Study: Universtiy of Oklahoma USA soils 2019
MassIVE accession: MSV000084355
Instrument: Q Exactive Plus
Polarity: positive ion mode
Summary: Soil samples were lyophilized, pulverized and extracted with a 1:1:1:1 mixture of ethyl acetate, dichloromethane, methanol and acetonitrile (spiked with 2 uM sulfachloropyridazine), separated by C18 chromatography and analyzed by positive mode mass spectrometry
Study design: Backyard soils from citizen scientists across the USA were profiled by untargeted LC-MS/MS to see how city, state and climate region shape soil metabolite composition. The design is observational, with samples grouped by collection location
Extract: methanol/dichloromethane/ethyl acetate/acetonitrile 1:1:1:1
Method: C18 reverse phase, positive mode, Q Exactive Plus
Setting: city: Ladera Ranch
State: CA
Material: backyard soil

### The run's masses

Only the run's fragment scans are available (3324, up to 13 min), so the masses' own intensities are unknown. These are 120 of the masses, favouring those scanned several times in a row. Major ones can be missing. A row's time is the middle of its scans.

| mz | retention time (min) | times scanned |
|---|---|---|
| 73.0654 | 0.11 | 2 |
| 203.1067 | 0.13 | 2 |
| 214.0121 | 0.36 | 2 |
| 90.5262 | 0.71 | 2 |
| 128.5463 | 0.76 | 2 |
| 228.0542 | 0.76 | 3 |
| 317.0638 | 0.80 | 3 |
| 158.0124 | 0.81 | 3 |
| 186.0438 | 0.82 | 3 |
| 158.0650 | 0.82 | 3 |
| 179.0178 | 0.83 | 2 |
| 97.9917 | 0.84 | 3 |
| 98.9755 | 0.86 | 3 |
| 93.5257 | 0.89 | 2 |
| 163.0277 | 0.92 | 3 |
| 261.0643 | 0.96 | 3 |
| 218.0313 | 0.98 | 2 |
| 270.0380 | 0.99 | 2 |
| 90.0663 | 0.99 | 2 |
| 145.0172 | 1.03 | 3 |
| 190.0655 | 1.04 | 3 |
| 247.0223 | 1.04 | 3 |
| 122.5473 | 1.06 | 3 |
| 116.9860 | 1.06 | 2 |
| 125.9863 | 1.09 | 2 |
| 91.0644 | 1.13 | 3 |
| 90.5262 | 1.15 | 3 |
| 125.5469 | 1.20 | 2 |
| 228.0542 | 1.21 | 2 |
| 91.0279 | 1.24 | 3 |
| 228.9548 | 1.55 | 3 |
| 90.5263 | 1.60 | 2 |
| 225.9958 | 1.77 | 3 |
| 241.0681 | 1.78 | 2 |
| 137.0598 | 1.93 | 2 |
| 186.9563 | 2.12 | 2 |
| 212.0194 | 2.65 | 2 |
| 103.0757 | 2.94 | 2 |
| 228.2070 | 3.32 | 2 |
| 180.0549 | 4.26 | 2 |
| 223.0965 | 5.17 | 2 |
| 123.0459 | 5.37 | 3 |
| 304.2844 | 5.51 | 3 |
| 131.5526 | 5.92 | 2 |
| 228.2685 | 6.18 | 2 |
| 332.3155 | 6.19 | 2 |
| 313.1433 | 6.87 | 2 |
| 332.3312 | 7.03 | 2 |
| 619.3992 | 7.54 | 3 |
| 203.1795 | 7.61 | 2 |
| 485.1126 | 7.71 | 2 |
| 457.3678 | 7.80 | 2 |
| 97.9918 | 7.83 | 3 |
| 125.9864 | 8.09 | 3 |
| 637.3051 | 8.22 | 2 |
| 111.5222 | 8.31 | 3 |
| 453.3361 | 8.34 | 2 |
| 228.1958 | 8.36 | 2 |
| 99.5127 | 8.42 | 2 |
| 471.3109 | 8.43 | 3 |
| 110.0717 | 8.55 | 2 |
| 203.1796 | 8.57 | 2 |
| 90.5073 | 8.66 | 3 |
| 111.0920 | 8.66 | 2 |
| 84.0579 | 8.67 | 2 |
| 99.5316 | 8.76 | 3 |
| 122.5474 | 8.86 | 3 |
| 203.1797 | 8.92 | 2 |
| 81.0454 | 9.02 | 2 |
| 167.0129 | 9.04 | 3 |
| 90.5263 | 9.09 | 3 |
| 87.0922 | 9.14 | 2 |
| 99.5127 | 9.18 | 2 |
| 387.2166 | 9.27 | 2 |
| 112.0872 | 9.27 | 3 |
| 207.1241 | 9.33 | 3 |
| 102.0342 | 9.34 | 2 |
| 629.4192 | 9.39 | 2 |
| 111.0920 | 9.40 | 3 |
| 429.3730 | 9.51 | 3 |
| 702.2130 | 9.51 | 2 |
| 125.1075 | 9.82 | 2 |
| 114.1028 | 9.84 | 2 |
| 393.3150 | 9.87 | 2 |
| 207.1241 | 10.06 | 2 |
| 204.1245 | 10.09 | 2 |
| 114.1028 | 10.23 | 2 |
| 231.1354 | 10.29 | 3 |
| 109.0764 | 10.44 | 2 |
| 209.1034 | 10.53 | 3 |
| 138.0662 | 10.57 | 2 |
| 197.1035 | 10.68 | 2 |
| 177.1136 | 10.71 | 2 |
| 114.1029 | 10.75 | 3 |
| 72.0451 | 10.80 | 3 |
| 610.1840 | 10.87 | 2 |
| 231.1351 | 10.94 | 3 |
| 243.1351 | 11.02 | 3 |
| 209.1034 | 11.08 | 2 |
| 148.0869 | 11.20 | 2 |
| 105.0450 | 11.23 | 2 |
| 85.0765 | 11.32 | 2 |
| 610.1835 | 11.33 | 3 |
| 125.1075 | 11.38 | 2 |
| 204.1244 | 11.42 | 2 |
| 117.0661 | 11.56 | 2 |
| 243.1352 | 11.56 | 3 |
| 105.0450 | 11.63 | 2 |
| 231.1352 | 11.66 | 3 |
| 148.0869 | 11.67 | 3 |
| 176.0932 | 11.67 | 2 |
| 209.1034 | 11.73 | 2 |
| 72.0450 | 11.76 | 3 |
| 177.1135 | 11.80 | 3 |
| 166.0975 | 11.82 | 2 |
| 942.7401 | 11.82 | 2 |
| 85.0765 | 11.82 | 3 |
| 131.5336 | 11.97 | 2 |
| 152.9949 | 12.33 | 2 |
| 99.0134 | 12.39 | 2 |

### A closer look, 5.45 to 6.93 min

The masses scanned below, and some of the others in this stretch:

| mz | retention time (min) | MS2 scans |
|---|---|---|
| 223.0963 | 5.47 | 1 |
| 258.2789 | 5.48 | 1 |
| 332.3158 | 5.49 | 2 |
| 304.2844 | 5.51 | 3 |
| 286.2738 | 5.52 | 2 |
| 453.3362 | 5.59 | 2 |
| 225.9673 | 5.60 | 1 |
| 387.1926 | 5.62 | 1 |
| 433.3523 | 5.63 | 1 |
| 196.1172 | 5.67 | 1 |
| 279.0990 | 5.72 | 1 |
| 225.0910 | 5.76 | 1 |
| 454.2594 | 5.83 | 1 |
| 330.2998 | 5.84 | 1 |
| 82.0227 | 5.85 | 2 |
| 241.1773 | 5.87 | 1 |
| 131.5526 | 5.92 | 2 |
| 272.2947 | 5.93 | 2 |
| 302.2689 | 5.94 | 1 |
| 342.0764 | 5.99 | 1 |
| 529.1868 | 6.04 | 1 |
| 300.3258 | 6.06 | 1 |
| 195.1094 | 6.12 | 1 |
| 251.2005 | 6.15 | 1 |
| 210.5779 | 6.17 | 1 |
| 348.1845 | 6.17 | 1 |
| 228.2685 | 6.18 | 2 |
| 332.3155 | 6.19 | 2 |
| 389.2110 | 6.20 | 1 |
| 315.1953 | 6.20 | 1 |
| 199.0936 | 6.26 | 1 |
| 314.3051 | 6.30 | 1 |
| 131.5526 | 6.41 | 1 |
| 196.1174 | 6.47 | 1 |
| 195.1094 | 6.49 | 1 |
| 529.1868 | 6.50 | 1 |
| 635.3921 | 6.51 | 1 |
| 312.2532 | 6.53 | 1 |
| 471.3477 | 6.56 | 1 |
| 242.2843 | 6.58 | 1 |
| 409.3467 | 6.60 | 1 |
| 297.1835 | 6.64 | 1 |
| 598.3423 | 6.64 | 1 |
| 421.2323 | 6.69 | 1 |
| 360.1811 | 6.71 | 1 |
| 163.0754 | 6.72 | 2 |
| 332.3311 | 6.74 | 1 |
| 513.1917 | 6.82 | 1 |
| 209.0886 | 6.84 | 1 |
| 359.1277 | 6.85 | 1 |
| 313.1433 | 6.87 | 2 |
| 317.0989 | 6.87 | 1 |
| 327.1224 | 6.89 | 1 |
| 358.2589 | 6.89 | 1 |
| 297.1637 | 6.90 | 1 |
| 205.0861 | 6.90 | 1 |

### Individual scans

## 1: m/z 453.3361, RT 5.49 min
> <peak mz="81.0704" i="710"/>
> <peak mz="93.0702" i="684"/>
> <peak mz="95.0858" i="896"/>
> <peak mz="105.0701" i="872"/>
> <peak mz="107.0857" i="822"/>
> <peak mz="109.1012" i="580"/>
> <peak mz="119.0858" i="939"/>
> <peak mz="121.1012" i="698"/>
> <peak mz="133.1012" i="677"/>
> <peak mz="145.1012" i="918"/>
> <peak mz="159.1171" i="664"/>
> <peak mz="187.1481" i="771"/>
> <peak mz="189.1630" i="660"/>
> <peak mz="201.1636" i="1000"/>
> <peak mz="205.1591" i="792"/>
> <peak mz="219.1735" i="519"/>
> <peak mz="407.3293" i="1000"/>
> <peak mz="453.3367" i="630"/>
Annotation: Composition C30H45O3+; not identified further. Likely class: Prenol lipids.
Annotated peaks:
  81.0704 C6H9+
  93.0702 C7H9+
  95.0858 C7H11+
  105.0701 C8H9+
  107.0857 C8H11+
  109.1012 C8H13+
  119.0858 C9H11+
  121.1012 C9H13+
  133.1012 C10H13+
  145.1012 C11H13+
  159.1171 C12H15+
  187.1481 C14H19+
  201.1636 C15H21+
  205.1591 C14H21O+
  453.3367 precursor

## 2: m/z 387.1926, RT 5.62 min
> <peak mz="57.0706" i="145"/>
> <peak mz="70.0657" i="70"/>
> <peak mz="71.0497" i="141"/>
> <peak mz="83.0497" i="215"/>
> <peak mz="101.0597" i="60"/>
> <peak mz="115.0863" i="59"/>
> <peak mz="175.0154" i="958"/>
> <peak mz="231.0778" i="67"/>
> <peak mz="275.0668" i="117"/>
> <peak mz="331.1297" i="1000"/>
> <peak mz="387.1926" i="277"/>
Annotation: Tentative composition C21H27N2O5+.
Annotated peaks:
  57.0706 C4H9+
  70.0657 C4H8N+
  71.0497 C4H7O+
  83.0497 C5H7O+
  101.0597 C5H9O2+
  115.0863 C5H11N2O+
  275.0668 C13H11N2O5+
  331.1297 C17H19N2O5+ (C4H8 lost)
  387.1926 precursor

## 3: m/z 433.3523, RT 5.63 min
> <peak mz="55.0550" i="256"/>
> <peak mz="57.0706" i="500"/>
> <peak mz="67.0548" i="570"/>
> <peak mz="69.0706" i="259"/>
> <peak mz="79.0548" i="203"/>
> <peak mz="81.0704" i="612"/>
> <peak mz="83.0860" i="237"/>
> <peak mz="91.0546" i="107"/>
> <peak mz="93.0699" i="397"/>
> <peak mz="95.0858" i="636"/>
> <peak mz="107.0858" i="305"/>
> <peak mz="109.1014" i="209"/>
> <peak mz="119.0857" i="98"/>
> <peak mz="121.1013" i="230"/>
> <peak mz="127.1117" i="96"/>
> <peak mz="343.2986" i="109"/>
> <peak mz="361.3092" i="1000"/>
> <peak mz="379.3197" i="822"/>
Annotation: Likely formula C24H48O6 ([M+H]+, ion C24H49O6+).
Annotated peaks:
  55.0550 C4H7+
  57.0706 C4H9+
  67.0548 C5H7+
  69.0706 C5H9+
  79.0548 C6H7+
  81.0704 C6H9+
  83.0860 C6H11+
  91.0546 C7H7+
  93.0699 C7H9+
  95.0858 C7H11+
  107.0858 C8H11+
  109.1014 C8H13+
  119.0857 C9H11+
  121.1013 C9H13+
  127.1117 C8H15O+
  343.2986 C24H39O+
  361.3092 C24H41O2+
  379.3197 C24H43O3+ (3 H2O lost)
Possible structures for C24H48O6 [M+H]+ (probability):
  CCCCCCCC(O)C(O)CCC(O)C(O)CCCCCCCCCCC(=O)O (in silico) 6%
  Tetrasclerol F, CCCCCCCCCC(O)C(O)CCC(O)C(O)CCCCCCCCC(=O)O 4%
  not listed 90%

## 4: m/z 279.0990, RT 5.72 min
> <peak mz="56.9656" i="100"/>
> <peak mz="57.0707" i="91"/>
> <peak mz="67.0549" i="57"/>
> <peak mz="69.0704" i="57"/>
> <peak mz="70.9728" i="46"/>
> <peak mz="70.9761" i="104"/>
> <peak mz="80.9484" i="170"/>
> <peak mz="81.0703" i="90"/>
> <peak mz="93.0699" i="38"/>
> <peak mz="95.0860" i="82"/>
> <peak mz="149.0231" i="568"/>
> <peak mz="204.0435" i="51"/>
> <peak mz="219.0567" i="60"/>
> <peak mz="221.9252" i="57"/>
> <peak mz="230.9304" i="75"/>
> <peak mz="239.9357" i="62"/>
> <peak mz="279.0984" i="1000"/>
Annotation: By mass alone: 95.0860 C7H11+, 93.0699 C7H9+, 81.0703 C6H9+, 69.0704 C5H9+, 67.0549 C5H7+, 57.0707 C4H9+. No formula scored well. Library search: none.

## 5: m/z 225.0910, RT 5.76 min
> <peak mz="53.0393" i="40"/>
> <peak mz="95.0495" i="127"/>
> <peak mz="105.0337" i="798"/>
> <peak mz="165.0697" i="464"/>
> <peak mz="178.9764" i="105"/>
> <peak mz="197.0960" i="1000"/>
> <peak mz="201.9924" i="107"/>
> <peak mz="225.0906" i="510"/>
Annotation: Composition C15H13O2+; not identified further.
Annotated peaks:
  53.0393 C4H5+
  95.0495 C6H7O+
  105.0337 C7H5O+
  165.0697 C13H9+ (C2H4O2 lost)
  197.0960 C14H13O+ (CO lost)
  225.0906 precursor

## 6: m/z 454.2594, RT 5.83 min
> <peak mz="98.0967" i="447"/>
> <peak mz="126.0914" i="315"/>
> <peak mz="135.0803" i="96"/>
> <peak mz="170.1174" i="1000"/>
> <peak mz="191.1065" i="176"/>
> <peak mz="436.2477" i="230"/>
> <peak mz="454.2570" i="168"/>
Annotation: Composition C27H36NO5+; not identified further. Likely class: Benzene and substituted derivatives.
Annotated peaks:
  98.0967 C6H12N+
  126.0914 C7H12NO+
  135.0803 C9H11O+
  170.1174 C9H16NO2+
  191.1065 C12H15O2+
  436.2477 C27H34NO4+ (H2O lost)
  454.2570 precursor

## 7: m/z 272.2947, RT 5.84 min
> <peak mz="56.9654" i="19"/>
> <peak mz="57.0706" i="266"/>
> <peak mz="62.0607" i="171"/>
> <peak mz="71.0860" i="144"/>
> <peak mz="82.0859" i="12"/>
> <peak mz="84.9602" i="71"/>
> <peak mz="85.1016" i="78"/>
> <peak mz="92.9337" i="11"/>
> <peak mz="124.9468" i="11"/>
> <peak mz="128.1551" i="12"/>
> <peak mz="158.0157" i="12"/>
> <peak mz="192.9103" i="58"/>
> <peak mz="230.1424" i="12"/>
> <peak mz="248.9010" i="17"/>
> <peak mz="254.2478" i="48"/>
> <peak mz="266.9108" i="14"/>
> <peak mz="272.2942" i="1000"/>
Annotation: Tentative composition C17H38NO+. The call may need more than this one scan.
Annotated peaks:
  57.0706 C4H9+
  62.0607 C2H8NO+
  71.0860 C5H11+
  85.1016 C6H13+
  272.2942 precursor
Possible structures for C17H37NO [M+H]+ (probability):
  CCCCCCCCCCCCCC(C)NCCO (in silico) 8%
  2-pentadecoxyethanamine, CCCCCCCCCCCCCCCOCCN 6%
  not listed 86%

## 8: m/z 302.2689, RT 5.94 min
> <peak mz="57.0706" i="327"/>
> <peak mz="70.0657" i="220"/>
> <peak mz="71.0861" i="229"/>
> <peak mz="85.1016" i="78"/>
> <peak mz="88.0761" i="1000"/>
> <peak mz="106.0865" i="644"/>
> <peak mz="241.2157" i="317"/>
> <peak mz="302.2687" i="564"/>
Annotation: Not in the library, but it fragments like Lauryl diethanolamide (CCCCCCCCCCCC(=O)N(CCO)CCO) offset by +14.0157 = +CH2. Likely C17H35NO3, observed as [M+H]+. Reads as one more CH2 (methylated form or homolog). Treat the relationship as a lead only.
Annotated peaks:
  57.0706 C4H9+
  70.0657 C4H8N+
  71.0861 C5H11+
  85.1016 C6H13+
  88.0761 C4H10NO+
  106.0865 C4H12NO2+
  241.2157 C15H29O2+ (C2H7NO lost)
  302.2687 precursor

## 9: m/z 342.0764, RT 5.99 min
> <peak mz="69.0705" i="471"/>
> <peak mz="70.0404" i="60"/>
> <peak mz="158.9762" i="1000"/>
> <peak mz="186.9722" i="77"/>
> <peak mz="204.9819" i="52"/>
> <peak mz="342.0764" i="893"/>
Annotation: C15H17Cl2N3O2, seen as [M+H]+. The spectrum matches Propiconazole, CCCC1COC(Cn2cncn2)(c2ccc(Cl)cc2Cl)O1 (MSI level 2). Class: Benzene and substituted derivatives.
Annotated peaks:
  69.0705 C5H9+
  158.9762 C7H5Cl2+
  186.9722 C8H5Cl2O+
  204.9819 C8H7Cl2O2+
  342.0764 precursor

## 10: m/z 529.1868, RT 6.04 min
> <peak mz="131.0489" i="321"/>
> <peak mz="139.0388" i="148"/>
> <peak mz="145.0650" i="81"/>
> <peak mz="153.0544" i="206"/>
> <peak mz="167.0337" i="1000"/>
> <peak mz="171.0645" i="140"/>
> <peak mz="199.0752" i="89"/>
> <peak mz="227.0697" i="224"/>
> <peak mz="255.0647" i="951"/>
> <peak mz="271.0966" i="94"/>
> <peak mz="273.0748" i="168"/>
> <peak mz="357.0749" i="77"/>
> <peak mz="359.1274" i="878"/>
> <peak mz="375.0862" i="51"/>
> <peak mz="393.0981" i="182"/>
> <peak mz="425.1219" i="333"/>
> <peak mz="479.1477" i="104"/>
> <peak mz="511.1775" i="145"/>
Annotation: Likely formula C31H28O8 ([M+H]+, ion C31H29O8+).
Annotated peaks:
  131.0489 C9H7O+
  139.0388 C7H7O3+
  145.0650 C10H9O+
  153.0544 C8H9O3+
  167.0337 C8H7O4+
  171.0645 C8H11O4+
  199.0752 C13H11O2+
  227.0697 C14H11O3+
  255.0647 C15H11O4+
  271.0966 C16H15O4+
  357.0749 C22H13O5+
  359.1274 C23H19O4+
  375.0862 C22H15O6+
  393.0981 C22H17O7+
  479.1477 C30H23O6+
  511.1775 C31H27O7+ (H2O lost)

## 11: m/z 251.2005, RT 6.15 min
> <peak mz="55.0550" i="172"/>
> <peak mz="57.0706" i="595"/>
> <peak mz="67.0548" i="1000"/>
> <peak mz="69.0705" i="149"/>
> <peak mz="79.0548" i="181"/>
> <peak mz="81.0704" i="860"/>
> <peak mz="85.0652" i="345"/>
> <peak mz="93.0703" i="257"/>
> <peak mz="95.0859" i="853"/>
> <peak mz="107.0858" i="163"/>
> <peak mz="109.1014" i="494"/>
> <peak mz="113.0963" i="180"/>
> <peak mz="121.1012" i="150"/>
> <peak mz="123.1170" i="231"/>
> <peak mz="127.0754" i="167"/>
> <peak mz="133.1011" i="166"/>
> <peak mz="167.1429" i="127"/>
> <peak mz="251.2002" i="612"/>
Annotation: Composition C16H27O2+; not identified further.
Annotated peaks:
  55.0550 C4H7+
  57.0706 C4H9+
  67.0548 C5H7+
  69.0705 C5H9+
  79.0548 C6H7+
  81.0704 C6H9+
  85.0652 C5H9O+
  93.0703 C7H9+
  95.0859 C7H11+
  107.0858 C8H11+
  109.1014 C8H13+
  113.0963 C7H13O+
  121.1012 C9H13+
  123.1170 C9H15+
  127.0754 C7H11O2+
  133.1011 C10H13+
  167.1429 C11H19O+ (C5H8O lost)
  251.2002 precursor

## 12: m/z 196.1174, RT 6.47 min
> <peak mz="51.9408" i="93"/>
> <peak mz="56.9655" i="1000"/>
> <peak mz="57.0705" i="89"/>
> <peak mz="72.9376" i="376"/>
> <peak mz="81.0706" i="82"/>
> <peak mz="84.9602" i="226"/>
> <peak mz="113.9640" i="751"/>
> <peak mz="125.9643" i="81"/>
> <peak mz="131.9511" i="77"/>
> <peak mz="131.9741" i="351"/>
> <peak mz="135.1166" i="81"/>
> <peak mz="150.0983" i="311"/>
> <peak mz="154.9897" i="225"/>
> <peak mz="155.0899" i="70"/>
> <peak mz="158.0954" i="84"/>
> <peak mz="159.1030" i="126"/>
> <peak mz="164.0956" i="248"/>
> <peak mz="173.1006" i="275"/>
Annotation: By mass alone: 81.0706 C6H9+, 57.0705 C4H9+. No formula scored well. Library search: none.

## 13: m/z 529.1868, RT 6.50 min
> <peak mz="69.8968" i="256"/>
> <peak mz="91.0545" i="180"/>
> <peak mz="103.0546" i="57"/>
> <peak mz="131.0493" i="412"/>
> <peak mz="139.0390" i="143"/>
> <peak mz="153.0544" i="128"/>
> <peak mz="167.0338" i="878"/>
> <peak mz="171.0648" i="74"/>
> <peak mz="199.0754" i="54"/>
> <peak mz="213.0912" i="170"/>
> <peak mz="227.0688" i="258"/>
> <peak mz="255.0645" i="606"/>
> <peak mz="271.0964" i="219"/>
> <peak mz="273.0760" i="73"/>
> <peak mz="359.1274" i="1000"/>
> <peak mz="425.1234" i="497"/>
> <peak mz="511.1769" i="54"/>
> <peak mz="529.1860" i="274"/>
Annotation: Likely formula C31H28O8 ([M+H]+, ion C31H29O8+).
Annotated peaks:
  91.0545 C7H7+
  103.0546 C8H7+
  131.0493 C9H7O+
  139.0390 C7H7O3+
  153.0544 C8H9O3+
  167.0338 C8H7O4+
  171.0648 C8H11O4+
  199.0754 C13H11O2+
  213.0912 C14H13O2+
  255.0645 C15H11O4+
  271.0964 C16H15O4+
  273.0760 C15H13O5+
  359.1274 C23H19O4+
  425.1234 C23H21O8+
  511.1769 C31H27O7+ (H2O lost)
  529.1860 precursor

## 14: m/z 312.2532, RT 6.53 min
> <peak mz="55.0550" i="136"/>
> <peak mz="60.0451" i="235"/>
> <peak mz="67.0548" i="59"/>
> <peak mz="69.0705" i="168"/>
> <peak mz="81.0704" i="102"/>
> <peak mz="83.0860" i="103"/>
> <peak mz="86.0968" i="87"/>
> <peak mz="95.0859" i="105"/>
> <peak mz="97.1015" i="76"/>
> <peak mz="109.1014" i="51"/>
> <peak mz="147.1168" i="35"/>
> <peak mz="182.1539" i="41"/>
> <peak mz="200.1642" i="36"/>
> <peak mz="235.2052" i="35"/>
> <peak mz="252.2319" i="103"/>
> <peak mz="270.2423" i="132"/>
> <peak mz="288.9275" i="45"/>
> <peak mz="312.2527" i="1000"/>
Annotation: Composition C18H34NO3+; not identified further.
Annotated peaks:
  55.0550 C4H7+
  60.0451 C2H6NO+
  67.0548 C5H7+
  69.0705 C5H9+
  81.0704 C6H9+
  83.0860 C6H11+
  86.0968 C5H12N+
  95.0859 C7H11+
  97.1015 C7H13+
  109.1014 C8H13+
  147.1168 C11H15+
  182.1539 C11H20NO+
  200.1642 C11H22NO2+
  235.2052 C16H27O+ (C2H7NO2 lost)
  252.2319 C16H30NO+ (C2H4O2 lost)
  270.2423 C16H32NO2+ (C2H2O lost)
  312.2527 precursor

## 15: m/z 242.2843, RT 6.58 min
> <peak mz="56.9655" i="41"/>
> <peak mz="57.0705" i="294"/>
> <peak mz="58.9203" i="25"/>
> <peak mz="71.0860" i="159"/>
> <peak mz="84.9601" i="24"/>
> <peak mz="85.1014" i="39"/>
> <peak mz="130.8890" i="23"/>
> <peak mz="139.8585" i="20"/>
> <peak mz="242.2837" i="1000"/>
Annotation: Composition C16H36N+; not identified further. Likely class: Organonitrogen compounds.
Annotated peaks:
  57.0705 C4H9+
  71.0860 C5H11+
  85.1014 C6H13+
  242.2837 precursor

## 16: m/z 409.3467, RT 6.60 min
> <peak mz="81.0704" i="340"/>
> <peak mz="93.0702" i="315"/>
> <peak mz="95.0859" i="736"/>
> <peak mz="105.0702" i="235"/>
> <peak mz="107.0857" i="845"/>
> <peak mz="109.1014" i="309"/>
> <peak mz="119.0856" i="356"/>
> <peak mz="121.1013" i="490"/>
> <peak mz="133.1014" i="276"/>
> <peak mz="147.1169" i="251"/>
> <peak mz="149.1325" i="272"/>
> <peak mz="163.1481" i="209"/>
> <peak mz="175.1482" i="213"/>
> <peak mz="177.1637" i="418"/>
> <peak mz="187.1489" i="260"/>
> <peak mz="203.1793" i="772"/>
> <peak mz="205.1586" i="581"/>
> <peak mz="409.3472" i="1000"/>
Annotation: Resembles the [M+H-H2O]+ spectrum of Katonic acid methyl ester (COC(=O)C1(C)CCC2(C)CCC3(C)C(=CCC4C5(C)CCC(O)C(C)(C)C5CCC43C)C2C1, m/z 453.3727); the precursor differs by -C2H4O. That gives C29H45O+. The link is tentative.
Annotated peaks:
  81.0704 C6H9+
  93.0702 C7H9+
  95.0859 C7H11+
  105.0702 C8H9+
  107.0857 C8H11+
  109.1014 C8H13+
  119.0856 C9H11+
  121.1013 C9H13+
  133.1014 C10H13+
  147.1169 C11H15+
  149.1325 C11H17+
  163.1481 C12H19+
  175.1482 C13H19+
  177.1637 C13H21+
  187.1489 C14H19+
  203.1793 C15H23+
  205.1586 C14H21O+
  409.3472 precursor

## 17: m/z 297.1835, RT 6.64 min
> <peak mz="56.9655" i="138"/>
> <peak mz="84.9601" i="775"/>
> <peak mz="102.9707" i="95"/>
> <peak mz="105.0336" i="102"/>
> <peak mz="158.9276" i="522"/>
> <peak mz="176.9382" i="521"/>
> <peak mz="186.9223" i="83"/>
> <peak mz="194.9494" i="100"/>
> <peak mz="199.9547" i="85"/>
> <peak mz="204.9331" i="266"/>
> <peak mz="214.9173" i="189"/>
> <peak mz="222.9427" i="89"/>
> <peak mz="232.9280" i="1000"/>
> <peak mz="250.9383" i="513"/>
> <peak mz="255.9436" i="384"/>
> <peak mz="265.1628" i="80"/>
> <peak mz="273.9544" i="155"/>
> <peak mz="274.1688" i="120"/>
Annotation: No formula scored well. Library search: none.

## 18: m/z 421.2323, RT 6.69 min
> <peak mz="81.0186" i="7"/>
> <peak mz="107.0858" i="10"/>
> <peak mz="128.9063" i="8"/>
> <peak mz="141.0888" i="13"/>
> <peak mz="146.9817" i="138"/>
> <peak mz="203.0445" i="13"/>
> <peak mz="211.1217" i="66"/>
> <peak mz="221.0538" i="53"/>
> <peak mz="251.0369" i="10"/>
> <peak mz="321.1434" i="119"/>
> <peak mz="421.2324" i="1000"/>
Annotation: Likely formula C18H39O7P ([M+Na]+, ion C18H39NaO7P+).
Annotated peaks:
  107.0858 C8H11+
  141.0888 C6H14NaO2+
  146.9817 C2H5NaO4P+
  203.0445 C6H13NaO4P+
  321.1434 C12H27NaO6P+
  421.2324 precursor
Possible structures for C18H39O7P [M+Na]+ (probability):
  Tri(butoxyethyl)phosphate, CCCCOCCOP(=O)(OCCOCCCC)OCCOCCCC 32%
  tris[2-(2-methylpropoxy)ethyl] phosphate, CC(C)COCCOP(=O)(OCCOCC(C)C)OCCOCC(C)C 9%
  tris(6-hydroxyhexyl) phosphate, O=P(OCCCCCCO)(OCCCCCCO)OCCCCCCO 4%
  not listed 55%

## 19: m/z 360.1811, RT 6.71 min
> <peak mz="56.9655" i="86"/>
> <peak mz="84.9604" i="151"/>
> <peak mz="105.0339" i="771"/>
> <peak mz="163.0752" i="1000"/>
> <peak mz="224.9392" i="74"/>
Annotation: Composition C20H26NO5+; not identified further.
Annotated peaks:
  105.0339 C7H5O+
  163.0752 C10H11O2+

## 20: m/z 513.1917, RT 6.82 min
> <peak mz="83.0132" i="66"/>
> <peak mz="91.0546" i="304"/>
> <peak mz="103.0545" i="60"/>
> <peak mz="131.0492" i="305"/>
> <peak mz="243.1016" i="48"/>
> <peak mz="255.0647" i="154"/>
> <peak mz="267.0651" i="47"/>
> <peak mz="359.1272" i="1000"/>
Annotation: Likely formula C31H28O7 ([M+H]+, ion C31H29O7+). Likely class: Diarylheptanoids.
Annotated peaks:
  83.0132 C4H3O2+
  91.0546 C7H7+
  103.0545 C8H7+
  131.0492 C9H7O+
  243.1016 C15H15O3+
  255.0647 C15H11O4+
  267.0651 C16H11O4+
  359.1272 C23H19O4+
Possible structures for C31H28O7 [M+H]+ (probability):
  COc1cc(O)c(C(c2ccccc2)c2c(O)c(C)c(O)c3c2OC(c2ccccc2)CC3=O)c(O)c1C 10%
  not listed 90%

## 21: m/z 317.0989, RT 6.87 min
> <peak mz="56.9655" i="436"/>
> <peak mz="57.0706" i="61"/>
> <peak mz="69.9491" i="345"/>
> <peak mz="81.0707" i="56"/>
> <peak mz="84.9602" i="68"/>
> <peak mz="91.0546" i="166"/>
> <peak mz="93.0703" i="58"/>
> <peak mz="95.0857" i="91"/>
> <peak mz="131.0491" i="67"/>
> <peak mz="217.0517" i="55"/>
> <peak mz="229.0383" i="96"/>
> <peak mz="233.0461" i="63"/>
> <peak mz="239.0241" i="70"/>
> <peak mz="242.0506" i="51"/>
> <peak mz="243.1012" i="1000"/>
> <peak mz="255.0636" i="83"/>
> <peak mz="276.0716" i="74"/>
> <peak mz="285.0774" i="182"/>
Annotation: By mass alone: 95.0857 C7H11+, 93.0703 C7H9+, 91.0546 C7H7+, 81.0707 C6H9+, 57.0706 C4H9+. Possible markers: 91.0546 (benzyl or tropylium). No formula scored well. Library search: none.

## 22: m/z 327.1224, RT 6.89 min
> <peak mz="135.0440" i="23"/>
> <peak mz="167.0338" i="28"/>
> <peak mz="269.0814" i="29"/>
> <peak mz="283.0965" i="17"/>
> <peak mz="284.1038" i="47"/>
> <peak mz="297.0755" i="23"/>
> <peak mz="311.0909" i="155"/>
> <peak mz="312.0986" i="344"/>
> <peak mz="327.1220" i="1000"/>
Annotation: Composition C19H19O5+; not identified further. Likely class: Flavonoids.
Annotated peaks:
  135.0440 C8H7O2+
  167.0338 C8H7O4+
  269.0814 C16H13O4+ (C3H6O lost)
  283.0965 C17H15O4+ (C2H4O lost)
  284.1038 C17H16O4+•
  297.0755 C17H13O5+ (C2H6 lost)
  311.0909 C18H15O5+ (CH4 lost)
  312.0986 C18H16O5+•
  327.1220 precursor

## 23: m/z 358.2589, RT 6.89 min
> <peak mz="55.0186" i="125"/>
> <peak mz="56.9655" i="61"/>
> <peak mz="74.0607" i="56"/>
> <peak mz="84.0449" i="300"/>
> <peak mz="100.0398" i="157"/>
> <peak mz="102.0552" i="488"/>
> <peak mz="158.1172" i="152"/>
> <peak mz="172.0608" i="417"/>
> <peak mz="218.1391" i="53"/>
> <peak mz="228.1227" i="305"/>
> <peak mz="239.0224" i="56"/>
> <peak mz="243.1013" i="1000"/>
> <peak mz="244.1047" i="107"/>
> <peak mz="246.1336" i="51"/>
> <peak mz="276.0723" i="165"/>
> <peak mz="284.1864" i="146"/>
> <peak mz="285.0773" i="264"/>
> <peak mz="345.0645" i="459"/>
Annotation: Tentative composition C19H36NO5+.
Annotated peaks:
  55.0186 C3H3O+
  74.0607 C3H8NO+
  84.0449 C4H6NO+
  100.0398 C4H6NO2+
  102.0552 C4H8NO2+
  158.1172 C8H16NO2+
  172.0608 C7H10NO4+
  218.1391 C10H20NO4+
  228.1227 C11H18NO4+
  246.1336 C11H20NO5+
  284.1864 C15H26NO4+ (C4H10O lost)
Possible structures for C19H35NO5 [M+H]+ (probability):
  4-amino-5-oxo-5-tetradecanoyloxypentanoic acid, CCCCCCCCCCCCCC(=O)OC(=O)C(N)CCC(=O)O 7%
  2-(tetradecanoylamino)pentanedioic acid, CCCCCCCCCCCCCC(=O)NC(CCC(=O)O)C(=O)O 7%
  5-methoxy-5-oxo-4-(tridecanoylamino)pentanoic acid, CCCCCCCCCCCCC(=O)NC(CCC(=O)O)C(=O)OC 5%
  not listed 81%

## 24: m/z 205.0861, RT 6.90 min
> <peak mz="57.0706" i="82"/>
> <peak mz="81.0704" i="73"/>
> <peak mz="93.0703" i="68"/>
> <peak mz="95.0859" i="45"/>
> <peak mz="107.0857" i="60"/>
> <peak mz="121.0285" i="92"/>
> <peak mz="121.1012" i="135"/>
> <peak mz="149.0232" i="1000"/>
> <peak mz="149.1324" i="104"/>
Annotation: Composition C12H13O3+; not identified further. Likely class: Benzene and substituted derivatives.
Annotated peaks:
  57.0706 C4H9+
  81.0704 C6H9+
  93.0703 C7H9+
  107.0857 C8H11+ (C4H2O3 lost)
  121.0285 C7H5O2+ (C5H8O lost)
  121.1012 C9H13+ (C3O3 lost)
  149.0232 C8H5O3+ (C4H8 lost)

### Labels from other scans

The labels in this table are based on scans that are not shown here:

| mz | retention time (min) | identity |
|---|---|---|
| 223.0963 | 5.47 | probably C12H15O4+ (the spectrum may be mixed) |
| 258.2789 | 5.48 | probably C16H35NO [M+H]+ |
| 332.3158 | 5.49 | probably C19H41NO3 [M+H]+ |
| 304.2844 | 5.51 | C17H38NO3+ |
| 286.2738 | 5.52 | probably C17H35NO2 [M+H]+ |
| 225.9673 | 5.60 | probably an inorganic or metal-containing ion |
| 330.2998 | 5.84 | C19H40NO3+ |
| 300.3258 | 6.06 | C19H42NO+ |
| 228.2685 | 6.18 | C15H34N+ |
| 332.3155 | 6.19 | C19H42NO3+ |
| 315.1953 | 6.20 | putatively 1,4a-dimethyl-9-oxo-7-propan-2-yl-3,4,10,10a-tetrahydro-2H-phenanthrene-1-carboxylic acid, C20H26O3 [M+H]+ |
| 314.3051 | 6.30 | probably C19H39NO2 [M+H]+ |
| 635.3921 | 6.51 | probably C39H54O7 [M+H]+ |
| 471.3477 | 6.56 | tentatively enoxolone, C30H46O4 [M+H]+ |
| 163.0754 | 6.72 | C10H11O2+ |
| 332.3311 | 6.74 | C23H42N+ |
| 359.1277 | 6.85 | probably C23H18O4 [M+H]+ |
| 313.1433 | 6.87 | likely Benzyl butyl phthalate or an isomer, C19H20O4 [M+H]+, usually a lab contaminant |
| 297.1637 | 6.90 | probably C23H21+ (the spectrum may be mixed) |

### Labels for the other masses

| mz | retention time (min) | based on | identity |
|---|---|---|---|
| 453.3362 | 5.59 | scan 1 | C30H45O3+ |
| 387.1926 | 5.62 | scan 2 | tentatively C21H27N2O5+ |
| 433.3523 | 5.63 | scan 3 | probably C24H48O6 [M+H]+ |
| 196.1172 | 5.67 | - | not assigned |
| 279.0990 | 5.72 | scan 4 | not assigned |
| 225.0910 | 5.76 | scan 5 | C15H13O2+ |
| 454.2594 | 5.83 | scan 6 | C27H36NO5+ |
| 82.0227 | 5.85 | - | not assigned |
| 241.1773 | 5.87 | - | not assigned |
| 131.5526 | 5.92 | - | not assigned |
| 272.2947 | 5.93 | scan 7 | tentatively C17H38NO+ |
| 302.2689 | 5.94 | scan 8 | probably C17H35NO3 [M+H]+ |
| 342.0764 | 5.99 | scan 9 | putatively Propiconazole, C15H17Cl2N3O2 [M+H]+ |
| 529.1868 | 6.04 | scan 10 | probably C31H28O8 [M+H]+ |
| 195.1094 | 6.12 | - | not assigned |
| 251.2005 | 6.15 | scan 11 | C16H27O2+ |
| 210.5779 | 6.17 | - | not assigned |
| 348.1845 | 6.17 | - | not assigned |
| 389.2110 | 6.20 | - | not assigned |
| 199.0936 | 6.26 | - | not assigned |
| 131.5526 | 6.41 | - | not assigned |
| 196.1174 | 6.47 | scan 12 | not assigned |
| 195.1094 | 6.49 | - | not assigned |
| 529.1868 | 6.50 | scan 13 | probably C31H28O8 [M+H]+ |
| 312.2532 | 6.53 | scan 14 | C18H34NO3+ |
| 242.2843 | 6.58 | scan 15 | C16H36N+ |
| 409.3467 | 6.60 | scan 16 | C29H45O+ |
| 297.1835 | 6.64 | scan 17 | not assigned |
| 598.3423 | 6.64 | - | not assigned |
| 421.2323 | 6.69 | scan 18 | probably C18H39O7P [M+Na]+ |
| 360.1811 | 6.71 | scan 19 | C20H26NO5+ |
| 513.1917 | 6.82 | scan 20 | probably C31H28O7 [M+H]+ |
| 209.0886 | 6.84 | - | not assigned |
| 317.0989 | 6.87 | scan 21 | not assigned |
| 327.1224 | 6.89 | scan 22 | C19H19O5+ |
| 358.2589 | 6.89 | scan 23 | tentatively C19H36NO5+ |
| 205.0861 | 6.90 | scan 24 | C12H13O3+ |